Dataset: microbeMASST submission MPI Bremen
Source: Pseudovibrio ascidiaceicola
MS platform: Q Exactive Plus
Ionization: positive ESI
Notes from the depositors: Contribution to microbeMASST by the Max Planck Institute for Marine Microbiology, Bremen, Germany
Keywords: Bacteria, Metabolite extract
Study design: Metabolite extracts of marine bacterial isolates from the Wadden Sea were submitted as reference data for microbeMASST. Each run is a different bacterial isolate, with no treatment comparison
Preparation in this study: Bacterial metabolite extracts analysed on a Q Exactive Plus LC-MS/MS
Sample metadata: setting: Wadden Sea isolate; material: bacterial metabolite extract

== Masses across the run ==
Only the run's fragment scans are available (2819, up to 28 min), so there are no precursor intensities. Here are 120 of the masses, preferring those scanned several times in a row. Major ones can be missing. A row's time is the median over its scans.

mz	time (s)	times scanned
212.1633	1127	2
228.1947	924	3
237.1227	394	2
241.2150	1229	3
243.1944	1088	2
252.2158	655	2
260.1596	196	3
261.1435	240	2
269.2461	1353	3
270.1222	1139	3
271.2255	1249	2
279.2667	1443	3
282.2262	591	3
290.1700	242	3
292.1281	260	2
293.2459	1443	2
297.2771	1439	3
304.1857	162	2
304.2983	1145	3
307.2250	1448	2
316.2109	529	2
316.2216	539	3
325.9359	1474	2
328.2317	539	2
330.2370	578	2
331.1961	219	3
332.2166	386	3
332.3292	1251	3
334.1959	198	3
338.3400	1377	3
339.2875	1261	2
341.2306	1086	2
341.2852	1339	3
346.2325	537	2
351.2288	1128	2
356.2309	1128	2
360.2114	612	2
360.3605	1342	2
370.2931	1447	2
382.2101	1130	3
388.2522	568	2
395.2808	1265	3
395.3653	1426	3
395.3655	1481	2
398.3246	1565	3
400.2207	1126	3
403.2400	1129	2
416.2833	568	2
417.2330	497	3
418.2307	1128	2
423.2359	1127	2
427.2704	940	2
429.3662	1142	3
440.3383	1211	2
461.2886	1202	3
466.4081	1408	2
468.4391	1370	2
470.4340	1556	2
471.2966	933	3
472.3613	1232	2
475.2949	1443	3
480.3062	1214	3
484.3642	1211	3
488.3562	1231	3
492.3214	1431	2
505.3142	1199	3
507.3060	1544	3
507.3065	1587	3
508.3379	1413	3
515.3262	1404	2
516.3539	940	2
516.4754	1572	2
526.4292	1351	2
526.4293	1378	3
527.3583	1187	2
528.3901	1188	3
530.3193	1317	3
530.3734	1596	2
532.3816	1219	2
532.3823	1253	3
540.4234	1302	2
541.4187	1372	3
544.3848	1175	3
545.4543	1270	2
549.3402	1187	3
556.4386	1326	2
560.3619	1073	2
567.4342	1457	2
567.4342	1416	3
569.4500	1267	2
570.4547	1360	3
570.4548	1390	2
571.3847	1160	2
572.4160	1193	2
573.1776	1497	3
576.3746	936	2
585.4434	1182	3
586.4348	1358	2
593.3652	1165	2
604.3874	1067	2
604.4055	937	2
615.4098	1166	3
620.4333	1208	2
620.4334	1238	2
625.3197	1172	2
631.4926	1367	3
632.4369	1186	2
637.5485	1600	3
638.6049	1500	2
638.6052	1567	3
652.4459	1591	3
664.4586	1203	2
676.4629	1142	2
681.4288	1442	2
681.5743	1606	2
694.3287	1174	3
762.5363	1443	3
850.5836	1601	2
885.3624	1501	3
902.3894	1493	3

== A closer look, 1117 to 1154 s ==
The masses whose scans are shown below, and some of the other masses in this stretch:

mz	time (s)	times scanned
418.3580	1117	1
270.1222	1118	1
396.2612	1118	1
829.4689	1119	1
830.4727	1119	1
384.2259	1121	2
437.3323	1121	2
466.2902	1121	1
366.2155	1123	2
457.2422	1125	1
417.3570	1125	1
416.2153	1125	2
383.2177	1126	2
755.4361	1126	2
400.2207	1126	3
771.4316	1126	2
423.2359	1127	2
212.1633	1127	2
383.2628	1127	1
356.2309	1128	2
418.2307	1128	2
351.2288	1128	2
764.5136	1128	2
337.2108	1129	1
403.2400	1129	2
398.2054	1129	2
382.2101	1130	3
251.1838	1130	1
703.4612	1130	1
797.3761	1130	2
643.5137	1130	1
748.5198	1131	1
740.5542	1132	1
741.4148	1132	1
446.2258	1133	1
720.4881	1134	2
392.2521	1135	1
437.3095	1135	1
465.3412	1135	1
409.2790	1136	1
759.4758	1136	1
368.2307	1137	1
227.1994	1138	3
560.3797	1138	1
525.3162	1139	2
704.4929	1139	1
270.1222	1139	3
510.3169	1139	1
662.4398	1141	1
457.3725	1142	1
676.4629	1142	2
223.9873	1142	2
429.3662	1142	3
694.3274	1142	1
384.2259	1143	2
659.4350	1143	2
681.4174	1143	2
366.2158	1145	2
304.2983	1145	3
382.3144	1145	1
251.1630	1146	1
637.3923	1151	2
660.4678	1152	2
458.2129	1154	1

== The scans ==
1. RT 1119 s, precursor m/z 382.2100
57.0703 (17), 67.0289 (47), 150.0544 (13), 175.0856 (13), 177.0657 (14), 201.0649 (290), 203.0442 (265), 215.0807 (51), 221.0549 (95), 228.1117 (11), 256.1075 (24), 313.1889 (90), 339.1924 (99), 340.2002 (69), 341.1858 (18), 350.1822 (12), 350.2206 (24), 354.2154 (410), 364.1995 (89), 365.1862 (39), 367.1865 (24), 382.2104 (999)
Best ion formula, uncertain: C22H28N3O3+. (p = 0.88).
Peak formulas, by exact mass:
- 57.0703: C4H9+
- 67.0289: C3H3N2+
- 201.0649: C11H9N2O2+ (C11H19NO lost)
- 203.0442: C10H7N2O3+ (C12H21N lost)
- 215.0807: C12H11N2O2+ (C10H17NO lost)
- 256.1075: C14H14N3O2+ (C8H14O lost)
- 339.1924: C20H25N3O2+•
- 340.2002: C20H26N3O2+ (C2H2O lost)
- 341.1858: C20H25N2O3+ (C2H3N lost)
- 365.1862: C22H25N2O3+ (NH3 lost)
- 382.2104: C22H28N3O3+ precursor

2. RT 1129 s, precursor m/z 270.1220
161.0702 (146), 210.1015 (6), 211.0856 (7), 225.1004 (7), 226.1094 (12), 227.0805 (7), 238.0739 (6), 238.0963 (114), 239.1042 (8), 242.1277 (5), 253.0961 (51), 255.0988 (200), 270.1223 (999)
Ion C15H16N3O2+, likely [M+H]+ of C15H15N3O2; structure open. (p = 0.76).
Peak formulas, by exact mass:
- 161.0702: C9H9N2O+ (C6H7NO lost)
- 238.0963: C14H12N3O+ (CH4O lost)
- 253.0961: C15H13N2O2+ (NH3 lost)
- 255.0988: C14H13N3O2+•
- 270.1223: C15H16N3O2+ precursor

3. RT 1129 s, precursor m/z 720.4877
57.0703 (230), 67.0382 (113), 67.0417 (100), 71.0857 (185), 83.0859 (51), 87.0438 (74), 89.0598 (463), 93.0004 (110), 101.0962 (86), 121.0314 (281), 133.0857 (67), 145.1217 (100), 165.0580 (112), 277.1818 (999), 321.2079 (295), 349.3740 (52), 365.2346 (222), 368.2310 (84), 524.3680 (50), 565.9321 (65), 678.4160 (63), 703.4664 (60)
Best ion formula, uncertain: C34H74NO12S+. (p = 0.64).
Peak formulas, by exact mass:
- 57.0703: C4H9+
- 71.0857: C5H11+
- 83.0859: C6H11+
- 87.0438: C4H7O2+
- 89.0598: C4H9O2+
- 93.0004: C2H5O2S+
- 101.0962: C6H13O+
- 121.0314: C4H9O2S+
- 133.0857: C6H13O3+
- 145.1217: C8H17O2+
- 165.0580: C6H13O3S+
- 365.2346: C18H37O5S+
- 703.4664: C34H71O12S+ (NH3 lost)

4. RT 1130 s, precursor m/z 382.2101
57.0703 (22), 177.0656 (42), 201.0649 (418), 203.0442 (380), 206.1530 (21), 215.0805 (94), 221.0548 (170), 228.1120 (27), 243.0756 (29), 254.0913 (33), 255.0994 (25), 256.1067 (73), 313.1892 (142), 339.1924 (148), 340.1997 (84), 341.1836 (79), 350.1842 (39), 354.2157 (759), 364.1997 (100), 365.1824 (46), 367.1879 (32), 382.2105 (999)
Best ion formula, uncertain: C22H28N3O3+. (p = 0.88).
Peak formulas, by exact mass:
- 177.0656: C9H9N2O2+
- 201.0649: C11H9N2O2+ (C11H19NO lost)
- 203.0442: C10H7N2O3+ (C12H21N lost)
- 215.0805: C12H11N2O2+ (C10H17NO lost)
- 254.0913: C14H12N3O2+ (C8H16O lost)
- 256.1067: C14H14N3O2+ (C8H14O lost)
- 313.1892: C19H25N2O2+ (C3H3NO lost)
- 339.1924: C20H25N3O2+•
- 350.1842: C21H24N3O2+ (CH4O lost)
- 354.2157: C21H28N3O2+ (CO lost)
- 364.1997: C22H26N3O2+ (H2O lost)
- 382.2105: C22H28N3O3+ precursor

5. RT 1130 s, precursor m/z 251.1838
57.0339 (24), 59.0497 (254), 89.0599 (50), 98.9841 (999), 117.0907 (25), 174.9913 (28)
The ion is C12H27O5+. Much of the strong signal is not assigned to this ion.

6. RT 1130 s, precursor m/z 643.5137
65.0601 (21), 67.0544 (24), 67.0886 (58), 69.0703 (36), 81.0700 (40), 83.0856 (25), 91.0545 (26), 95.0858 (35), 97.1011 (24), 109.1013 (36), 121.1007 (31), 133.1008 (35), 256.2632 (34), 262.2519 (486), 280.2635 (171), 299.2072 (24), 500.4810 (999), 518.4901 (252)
[M+H]+ of C36H71N2O5P; a weak lead is CCCCCCCCCC=CCCC=CC(O)C(COP(=O)(O)CCN)NC(=O)CCCCCCCCCCCCCCC or something close to it. (p = 0.52).
Structure candidates for C36H71N2O5P [M+H]+, most likely first:
- CCCCCCCCCC=CCCC=CC(O)C(COP(=O)(O)CCN)NC(=O)CCCCCCCCCCCCCCC, p=0.31
- something else, p=0.69
Peak formulas, by exact mass:
- 81.0700: C6H9+
- 262.2519: C18H32N+
- 280.2635: C18H34NO+
- 500.4810: C34H62NO+
- 518.4901: C34H64NO2+ (C2H8NO3P lost)

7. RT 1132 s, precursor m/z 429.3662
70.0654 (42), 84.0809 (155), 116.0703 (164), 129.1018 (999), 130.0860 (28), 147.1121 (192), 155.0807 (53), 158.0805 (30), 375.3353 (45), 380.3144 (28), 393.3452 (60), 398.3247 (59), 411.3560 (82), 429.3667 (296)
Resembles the [M+H]+ spectrum of 3-hydroxylauroyl lysine (CCCCCCCCCC(O)CC(=O)NC(CCCCN)C(=O)O, m/z 345.2748); the precursor differs by +C6H12. That gives C24H48N2O4 ([M+H]+). The link is tentative.
Peak formulas, by exact mass:
- 84.0809: C5H10N+
- 129.1018: C6H13N2O+
- 130.0860: C6H12NO2+
- 147.1121: C6H15N2O2+
- 155.0807: C7H11N2O2+
- 375.3353: C24H43N2O+ (3 H2O lost)
- 393.3452: C24H45N2O2+ (2 H2O lost)
- 411.3560: C24H47N2O3+ (H2O lost)
- 429.3667: C24H49N2O4+ precursor

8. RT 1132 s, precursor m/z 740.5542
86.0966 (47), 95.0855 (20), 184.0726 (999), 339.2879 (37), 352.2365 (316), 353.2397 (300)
[M+H]+ of PC O-34:4, C42H78NO7P (rule-based lipid annotation).
Peak formulas, by exact mass:
- 86.0966: C5H12N+
- 184.0726: C5H15NO4P+

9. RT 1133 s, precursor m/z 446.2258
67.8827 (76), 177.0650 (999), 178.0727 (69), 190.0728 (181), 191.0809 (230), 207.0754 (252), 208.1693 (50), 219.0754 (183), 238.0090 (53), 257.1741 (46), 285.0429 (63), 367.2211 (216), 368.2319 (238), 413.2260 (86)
Tentative formulas, best first: C23H32N3O6+, score 0.27. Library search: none.

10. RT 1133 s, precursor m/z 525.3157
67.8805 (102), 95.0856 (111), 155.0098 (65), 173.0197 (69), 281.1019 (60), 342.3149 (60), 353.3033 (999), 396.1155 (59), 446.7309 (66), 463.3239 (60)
Tentatively the lipid LPG 19:1 (C25H49O9P, [M+H]+). (p = 0.57).
Peak formulas, by exact mass:
- 95.0856: C7H11+
- 155.0098: C3H8O5P+
- 173.0197: C3H10O6P+
- 281.1019: C14H17O6+
- 353.3033: C22H41O3+ (C3H9O6P lost)

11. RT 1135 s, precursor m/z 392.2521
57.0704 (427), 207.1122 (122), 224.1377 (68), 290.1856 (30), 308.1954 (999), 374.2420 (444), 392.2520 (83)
Best ion formula, uncertain: C21H34N3O4+. (p = 0.75).
Peak formulas, by exact mass:
- 57.0704: C4H9+
- 207.1122: C11H15N2O2+ (C10H19NO2 lost)
- 308.1954: C16H26N3O3+ (C5H8O lost)
- 374.2420: C21H32N3O3+ (H2O lost)
- 392.2520: C21H34N3O4+ precursor

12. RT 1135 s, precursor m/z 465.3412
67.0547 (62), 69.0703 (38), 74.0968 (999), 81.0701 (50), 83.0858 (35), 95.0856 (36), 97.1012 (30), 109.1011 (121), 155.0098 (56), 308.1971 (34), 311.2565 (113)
Low-mass fragments fit 109.1011 C8H13+, 74.0968 C4H12N+, 67.0547 C5H7+. Tentative formulas, best first: C25H45N4O4+, score 0.35. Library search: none.

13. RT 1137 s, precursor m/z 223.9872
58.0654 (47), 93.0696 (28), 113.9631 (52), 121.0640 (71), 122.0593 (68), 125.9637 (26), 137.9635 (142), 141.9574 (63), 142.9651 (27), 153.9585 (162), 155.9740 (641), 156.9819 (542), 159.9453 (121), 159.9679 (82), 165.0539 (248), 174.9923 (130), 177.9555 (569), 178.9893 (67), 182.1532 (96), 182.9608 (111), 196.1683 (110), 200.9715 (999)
Likely inorganic or metal-containing ion. (p = 0.80)

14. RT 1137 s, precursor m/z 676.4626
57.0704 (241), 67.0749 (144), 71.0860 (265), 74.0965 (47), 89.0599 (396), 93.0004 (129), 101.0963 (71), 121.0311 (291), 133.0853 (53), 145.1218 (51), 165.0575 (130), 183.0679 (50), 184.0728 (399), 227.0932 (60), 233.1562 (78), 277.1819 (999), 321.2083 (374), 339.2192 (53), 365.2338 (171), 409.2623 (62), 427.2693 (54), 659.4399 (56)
Low-mass fragments fit 145.1218 C8H17O2+, 101.0963 C6H13O+, 89.0599 C4H9O2+, 71.0860 C5H11+, 57.0704 C4H9+. No confident formula. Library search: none.

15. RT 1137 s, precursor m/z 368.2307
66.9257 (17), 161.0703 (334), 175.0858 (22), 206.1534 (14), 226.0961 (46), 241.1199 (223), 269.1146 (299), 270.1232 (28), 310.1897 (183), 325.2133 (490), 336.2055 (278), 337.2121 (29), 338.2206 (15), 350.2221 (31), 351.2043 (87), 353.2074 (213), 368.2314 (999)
Ion C22H30N3O2+, likely [M+H]+ of C22H29N3O2; structure open. (p = 0.93).
Structure candidates for C22H29N3O2 [M+H]+, most likely first:
- CCCCCCCc1c(C)[nH]c(C=C2N=C(c3ccc[nH]3)C=C2O)c1OC (in silico), p=0.14
- CCCCCCCc1c(C)[nH]c(C=C2N=C(c3ccc[nH]3)C=C2OC)c1O (in silico), p=0.03
- something else, p=0.83
Peak formulas, by exact mass:
- 161.0703: C9H9N2O+
- 175.0858: C10H11N2O+ (C12H19NO lost)
- 226.0961: C13H12N3O+ (C9H18O lost)
- 241.1199: C14H15N3O+•
- 269.1146: C15H15N3O2+•
- 270.1232: C15H16N3O2+ (C7H14 lost)
- 310.1897: C19H24N3O+ (C3H6O lost)
- 325.2133: C20H27N3O+•
- 336.2055: C21H26N3O+ (CH4O lost)
- 350.2221: C22H28N3O+ (H2O lost)
- 368.2314: C22H30N3O2+ precursor

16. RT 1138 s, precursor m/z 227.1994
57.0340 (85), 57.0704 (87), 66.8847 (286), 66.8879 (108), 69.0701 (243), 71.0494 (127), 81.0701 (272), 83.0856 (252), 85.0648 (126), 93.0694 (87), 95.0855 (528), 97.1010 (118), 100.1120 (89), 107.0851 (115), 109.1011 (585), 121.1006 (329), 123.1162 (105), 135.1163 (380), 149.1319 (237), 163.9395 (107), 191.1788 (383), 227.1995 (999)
Ion C14H27O2+, likely [M+H]+ of C14H26O2; structure open. (p = 0.86).
Structure candidates for C14H26O2 [M+H]+, most likely first:
- oxacyclopentadecan-8-one, O=C1CCCCCCCOCCCCCC1, p=0.06
- 14-hydroxytetradec-9-en-2-one, CC(=O)CCCCCCC=CCCCCO, p=0.05
- tetradeca-5,9-diene-1,14-diol, OCCCCC=CCCC=CCCCCO, p=0.04
- something else, p=0.85
Peak formulas, by exact mass:
- 57.0340: C3H5O+ (C11H22O lost)
- 57.0704: C4H9+ (C10H18O2 lost)
- 69.0701: C5H9+ (C9H18O2 lost)
- 71.0494: C4H7O+ (C10H20O lost)
- 81.0701: C6H9+ (C8H18O2 lost)
- 83.0856: C6H11+ (C8H16O2 lost)
- 85.0648: C5H9O+ (C9H18O lost)
- 93.0694: C7H9+
- 95.0855: C7H11+ (C7H16O2 lost)
- 97.1010: C7H13+ (C7H14O2 lost)
- 107.0851: C8H11+
- 109.1011: C8H13+ (C6H14O2 lost)
- 121.1006: C9H13+
- 123.1162: C9H15+ (C5H12O2 lost)
- 149.1319: C11H17+
- 191.1788: C14H23+ (2 H2O lost)
- 227.1995: C14H27O2+ precursor

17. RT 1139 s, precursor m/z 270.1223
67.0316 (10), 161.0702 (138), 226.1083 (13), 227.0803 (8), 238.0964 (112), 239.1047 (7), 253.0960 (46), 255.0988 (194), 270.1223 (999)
Ion C15H16N3O2+, likely [M+H]+ of C15H15N3O2; structure open. (p = 0.76).
Peak formulas, by exact mass:
- 161.0702: C9H9N2O+ (C6H7NO lost)
- 227.0803: C13H11N2O2+ (C2H5N lost)
- 238.0964: C14H12N3O+ (CH4O lost)
- 253.0960: C15H13N2O2+ (NH3 lost)
- 255.0988: C14H13N3O2+•
- 270.1223: C15H16N3O2+ precursor

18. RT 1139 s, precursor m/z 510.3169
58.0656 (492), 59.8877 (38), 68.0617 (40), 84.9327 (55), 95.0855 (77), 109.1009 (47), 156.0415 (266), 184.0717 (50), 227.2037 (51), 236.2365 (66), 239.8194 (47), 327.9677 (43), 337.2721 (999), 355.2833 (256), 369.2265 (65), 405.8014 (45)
Ion C24H49NO8P+, likely [M+H]+ of C24H48NO8P; structure open. (p = 0.77).
Structure candidates for C24H48NO8P [M+H]+, most likely first:
- CCCCCCCCC(=O)OCC(COP(=O)(O)OCCNC)OC(=O)CCCCCCCC (in silico), p=0.17
- something else, p=0.83
Peak formulas, by exact mass:
- 58.0656: C3H8N+
- 95.0855: C7H11+
- 109.1009: C8H13+
- 156.0415: C3H11NO4P+
- 236.2365: C16H30N+
- 337.2721: C21H37O3+
- 355.2833: C21H39O4+ (C3H10NO4P lost)

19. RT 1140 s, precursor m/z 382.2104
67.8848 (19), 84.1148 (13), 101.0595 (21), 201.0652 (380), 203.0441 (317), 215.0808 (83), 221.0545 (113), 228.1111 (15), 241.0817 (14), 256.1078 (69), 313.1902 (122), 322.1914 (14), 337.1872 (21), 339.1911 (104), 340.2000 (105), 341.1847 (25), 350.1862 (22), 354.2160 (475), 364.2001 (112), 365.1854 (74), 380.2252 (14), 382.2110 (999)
Best ion formula, uncertain: C22H28N3O3+. (p = 0.88).
Peak formulas, by exact mass:
- 101.0595: C5H9O2+
- 201.0652: C11H9N2O2+ (C11H19NO lost)
- 203.0441: C10H7N2O3+ (C12H21N lost)
- 215.0808: C12H11N2O2+ (C10H17NO lost)
- 256.1078: C14H14N3O2+ (C8H14O lost)
- 313.1902: C19H25N2O2+ (C3H3NO lost)
- 340.2000: C20H26N3O2+ (C2H2O lost)
- 341.1847: C20H25N2O3+ (C2H3N lost)
- 350.1862: C21H24N3O2+ (CH4O lost)
- 354.2160: C21H28N3O2+ (CO lost)
- 364.2001: C22H26N3O2+ (H2O lost)
- 365.1854: C22H25N2O3+ (NH3 lost)
- 382.2110: C22H28N3O3+ precursor

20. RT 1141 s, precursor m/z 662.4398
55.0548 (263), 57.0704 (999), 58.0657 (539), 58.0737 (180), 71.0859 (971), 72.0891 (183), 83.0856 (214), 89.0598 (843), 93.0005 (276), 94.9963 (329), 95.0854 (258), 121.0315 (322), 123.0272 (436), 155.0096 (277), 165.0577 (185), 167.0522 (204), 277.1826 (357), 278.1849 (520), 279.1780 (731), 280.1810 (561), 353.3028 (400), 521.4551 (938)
Low-mass fragments fit 95.0854 C7H11+, 89.0598 C4H9O2+, 83.0856 C6H11+, 71.0859 C5H11+. No confident formula. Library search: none.

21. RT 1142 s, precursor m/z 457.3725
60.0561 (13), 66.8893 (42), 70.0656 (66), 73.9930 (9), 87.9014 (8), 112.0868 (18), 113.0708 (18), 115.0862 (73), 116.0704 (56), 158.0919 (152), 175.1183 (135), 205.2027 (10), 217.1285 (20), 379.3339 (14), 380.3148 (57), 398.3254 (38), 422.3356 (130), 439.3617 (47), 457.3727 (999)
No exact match. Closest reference: 3-hydroxyhexadecanoyl arginine, CCCCCCCCCCCCCC(O)CC(=O)NC(CCCNC(=N)N)C(=O)O ([M+H]+ 429.3435), shifted by +28.0313 (+C2H4). So [M+H]+ of C24H48N4O4. Reads as C2H4 more (chain two carbons longer, or two methyls). The link is tentative.
Peak formulas, by exact mass:
- 70.0656: C4H8N+
- 112.0868: C5H10N3+
- 113.0708: C5H9N2O+
- 115.0862: C5H11N2O+
- 116.0704: C5H10NO2+
- 158.0919: C6H12N3O2+
- 175.1183: C6H15N4O2+
- 217.1285: C8H17N4O3+
- 380.3148: C23H42NO3+ (CH7N3O lost)
- 398.3254: C23H44NO4+ (CH5N3 lost)
- 422.3356: C24H44N3O3+ (H2O + NH3 lost)
- 439.3617: C24H47N4O3+ (H2O lost)
- 457.3727: C24H49N4O4+ precursor

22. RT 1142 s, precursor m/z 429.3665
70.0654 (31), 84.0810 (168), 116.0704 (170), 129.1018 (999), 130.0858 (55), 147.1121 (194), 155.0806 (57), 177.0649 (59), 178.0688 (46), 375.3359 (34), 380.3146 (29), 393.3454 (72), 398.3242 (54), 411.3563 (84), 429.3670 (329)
Level 3: related to the [M+H]+ ion of 3-hydroxytetradecanoyl lysine, CCCCCCCCCCCC(O)CC(=O)NC(CCCCN)C(=O)O, with +C4H8 (+56.0626 Da). That gives C24H48N2O4 ([M+H]+). The link is tentative.
Peak formulas, by exact mass:
- 84.0810: C5H10N+
- 129.1018: C6H13N2O+
- 130.0858: C6H12NO2+
- 147.1121: C6H15N2O2+
- 155.0806: C7H11N2O2+
- 375.3359: C24H43N2O+ (3 H2O lost)
- 393.3454: C24H45N2O2+ (2 H2O lost)
- 411.3563: C24H47N2O3+ (H2O lost)
- 429.3670: C24H49N2O4+ precursor

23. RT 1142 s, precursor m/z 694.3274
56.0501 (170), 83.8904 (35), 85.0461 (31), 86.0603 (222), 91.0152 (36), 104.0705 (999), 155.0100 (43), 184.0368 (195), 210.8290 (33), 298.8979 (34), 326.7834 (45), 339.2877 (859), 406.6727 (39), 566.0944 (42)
Low-mass fragments fit 104.0705 C4H10NO2+, 86.0603 C4H8NO+. Tentative formulas, best first: C35H49N3NaO10+, score 0.30. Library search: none.

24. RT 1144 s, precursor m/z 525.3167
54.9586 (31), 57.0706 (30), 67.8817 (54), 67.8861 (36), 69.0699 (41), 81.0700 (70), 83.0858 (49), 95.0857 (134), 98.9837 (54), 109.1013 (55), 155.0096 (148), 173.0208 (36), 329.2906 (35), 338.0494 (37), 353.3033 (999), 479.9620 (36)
Ion C25H50O9P+, likely [M+H]+ of C25H49O9P; structure open. (p = 0.95).
Peak formulas, by exact mass:
- 69.0699: C5H9+
- 81.0700: C6H9+
- 83.0858: C6H11+
- 95.0857: C7H11+
- 98.9837: H4O4P+
- 109.1013: C8H13+
- 155.0096: C3H8O5P+
- 353.3033: C22H41O3+ (C3H9O6P lost)

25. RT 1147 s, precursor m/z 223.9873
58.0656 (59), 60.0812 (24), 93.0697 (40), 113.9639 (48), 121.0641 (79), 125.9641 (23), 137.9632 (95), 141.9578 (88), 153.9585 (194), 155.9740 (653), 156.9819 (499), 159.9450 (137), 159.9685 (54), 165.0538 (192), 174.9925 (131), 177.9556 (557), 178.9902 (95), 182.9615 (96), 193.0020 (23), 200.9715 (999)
Likely inorganic or metal-containing ion. (p = 0.80)

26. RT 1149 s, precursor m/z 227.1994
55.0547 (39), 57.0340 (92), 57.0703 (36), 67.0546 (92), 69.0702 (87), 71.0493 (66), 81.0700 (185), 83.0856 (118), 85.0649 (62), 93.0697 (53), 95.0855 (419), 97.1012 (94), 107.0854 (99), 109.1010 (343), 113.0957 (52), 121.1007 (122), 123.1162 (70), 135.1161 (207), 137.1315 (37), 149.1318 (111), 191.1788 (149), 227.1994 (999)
The ion is C14H27O2+. May be an in-source fragment. (p = 1.00).
Peak formulas, by exact mass:
- 55.0547: C4H7+ (C10H20O2 lost)
- 57.0340: C3H5O+ (C11H22O lost)
- 57.0703: C4H9+ (C10H18O2 lost)
- 67.0546: C5H7+ (C9H20O2 lost)
- 69.0702: C5H9+ (C9H18O2 lost)
- 71.0493: C4H7O+ (C10H20O lost)
- 81.0700: C6H9+ (C8H18O2 lost)
- 83.0856: C6H11+ (C8H16O2 lost)
- 85.0649: C5H9O+ (C9H18O lost)
- 93.0697: C7H9+
- 95.0855: C7H11+ (C7H16O2 lost)
- 97.1012: C7H13+ (C7H14O2 lost)
- 107.0854: C8H11+
- 109.1010: C8H13+ (C6H14O2 lost)
- 113.0957: C7H13O+ (C7H14O lost)
- 121.1007: C9H13+
- 123.1162: C9H15+ (C5H12O2 lost)
- 137.1315: C10H17+ (C4H10O2 lost)
- 149.1318: C11H17+
- 191.1788: C14H23+ (2 H2O lost)
- 227.1994: C14H27O2+ precursor

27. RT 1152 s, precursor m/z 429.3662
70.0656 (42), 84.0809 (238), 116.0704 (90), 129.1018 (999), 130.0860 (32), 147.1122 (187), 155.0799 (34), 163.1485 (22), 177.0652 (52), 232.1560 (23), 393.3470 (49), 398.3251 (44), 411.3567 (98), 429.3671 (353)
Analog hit: 3-hydroxylauroyl lysine | CCCCCCCCCC(O)CC(=O)NC(CCCCN)C(=O)O | [M+H]+ | delta +84.0939 | +C6H12. That gives C24H48N2O4 ([M+H]+). Reads as C6H12 more (longer chain). The formula is firmer than the structure.
Peak formulas, by exact mass:
- 84.0809: C5H10N+
- 129.1018: C6H13N2O+
- 130.0860: C6H12NO2+
- 147.1122: C6H15N2O2+
- 163.1485: C12H19+
- 393.3470: C24H45N2O2+ (2 H2O lost)
- 411.3567: C24H47N2O3+ (H2O lost)
- 429.3671: C24H49N2O4+ precursor

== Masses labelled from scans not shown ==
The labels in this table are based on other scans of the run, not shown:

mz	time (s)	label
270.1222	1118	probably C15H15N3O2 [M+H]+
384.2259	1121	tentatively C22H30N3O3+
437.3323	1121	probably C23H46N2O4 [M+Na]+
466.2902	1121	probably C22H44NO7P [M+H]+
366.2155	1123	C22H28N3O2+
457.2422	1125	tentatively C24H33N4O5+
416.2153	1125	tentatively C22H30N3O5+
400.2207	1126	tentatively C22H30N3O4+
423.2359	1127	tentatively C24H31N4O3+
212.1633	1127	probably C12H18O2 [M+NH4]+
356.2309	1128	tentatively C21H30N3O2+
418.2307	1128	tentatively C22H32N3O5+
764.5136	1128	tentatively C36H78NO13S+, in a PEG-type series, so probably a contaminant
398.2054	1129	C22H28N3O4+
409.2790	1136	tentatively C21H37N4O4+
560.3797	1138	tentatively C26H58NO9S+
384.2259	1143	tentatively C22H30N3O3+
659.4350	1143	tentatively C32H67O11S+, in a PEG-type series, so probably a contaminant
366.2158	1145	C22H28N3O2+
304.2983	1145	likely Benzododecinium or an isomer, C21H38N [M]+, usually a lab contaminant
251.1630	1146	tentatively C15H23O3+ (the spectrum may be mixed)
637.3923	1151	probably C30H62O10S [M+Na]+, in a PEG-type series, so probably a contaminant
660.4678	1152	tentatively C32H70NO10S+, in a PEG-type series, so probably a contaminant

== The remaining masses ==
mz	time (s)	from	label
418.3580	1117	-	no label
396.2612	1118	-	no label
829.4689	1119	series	likely a PEG-type polymer or detergent, in a series with steps of C2H4O
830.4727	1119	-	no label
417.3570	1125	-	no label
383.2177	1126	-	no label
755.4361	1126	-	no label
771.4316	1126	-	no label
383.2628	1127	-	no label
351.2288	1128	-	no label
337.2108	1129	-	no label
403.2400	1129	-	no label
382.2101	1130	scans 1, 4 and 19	tentatively C22H28N3O3+
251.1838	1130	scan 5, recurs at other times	probably C12H27O5+ (the spectrum may be mixed) (perhaps background, or a peak's tail)
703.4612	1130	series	likely a PEG-type polymer or detergent, in a series with steps of C2H4O
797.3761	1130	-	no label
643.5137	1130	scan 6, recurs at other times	tentatively CCCCCCCCCC=CCCC=CC(O)C(COP(=O)(O)CCN)NC(=O)CCCCCCCCCCCCCCC or an isomer, C36H71N2O5P [M+H]+ (perhaps background, or a peak's tail)
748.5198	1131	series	likely a PEG-type polymer or detergent, in a series with steps of C2H4O
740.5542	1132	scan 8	PC O-34:4, C42H78NO7P [M+H]+
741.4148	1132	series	likely a PEG-type polymer or detergent, in a series with steps of C2H4O
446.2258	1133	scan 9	no label
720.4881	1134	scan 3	tentatively C34H74NO12S+, in a PEG-type series, so probably a contaminant
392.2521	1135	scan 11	tentatively C21H34N3O4+
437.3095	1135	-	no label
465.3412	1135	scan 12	no label
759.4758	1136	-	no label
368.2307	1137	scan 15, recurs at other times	probably C22H29N3O2 [M+H]+ (perhaps background, or a peak's tail)
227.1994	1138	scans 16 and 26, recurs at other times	probably C14H26O2 [M+H]+ (perhaps background, or a peak's tail)
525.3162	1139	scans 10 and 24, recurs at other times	tentatively LPG 19:1, C25H49O9P [M+H]+ (perhaps background, or a peak's tail)
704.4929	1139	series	likely a PEG-type polymer or detergent, in a series with steps of C2H4O
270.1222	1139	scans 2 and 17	probably C15H15N3O2 [M+H]+
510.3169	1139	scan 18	probably C24H48NO8P [M+H]+
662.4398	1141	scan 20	no label
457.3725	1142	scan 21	probably C24H48N4O4 [M+H]+
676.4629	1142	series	likely a PEG-type polymer or detergent, in a series with steps of C2H4O
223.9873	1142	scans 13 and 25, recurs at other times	probably an inorganic or metal-containing ion (perhaps background, or a peak's tail)
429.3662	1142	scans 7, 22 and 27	probably C24H48N2O4 [M+H]+
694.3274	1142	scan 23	no label
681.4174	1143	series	likely a PEG-type polymer or detergent, in a series with steps of C2H4O
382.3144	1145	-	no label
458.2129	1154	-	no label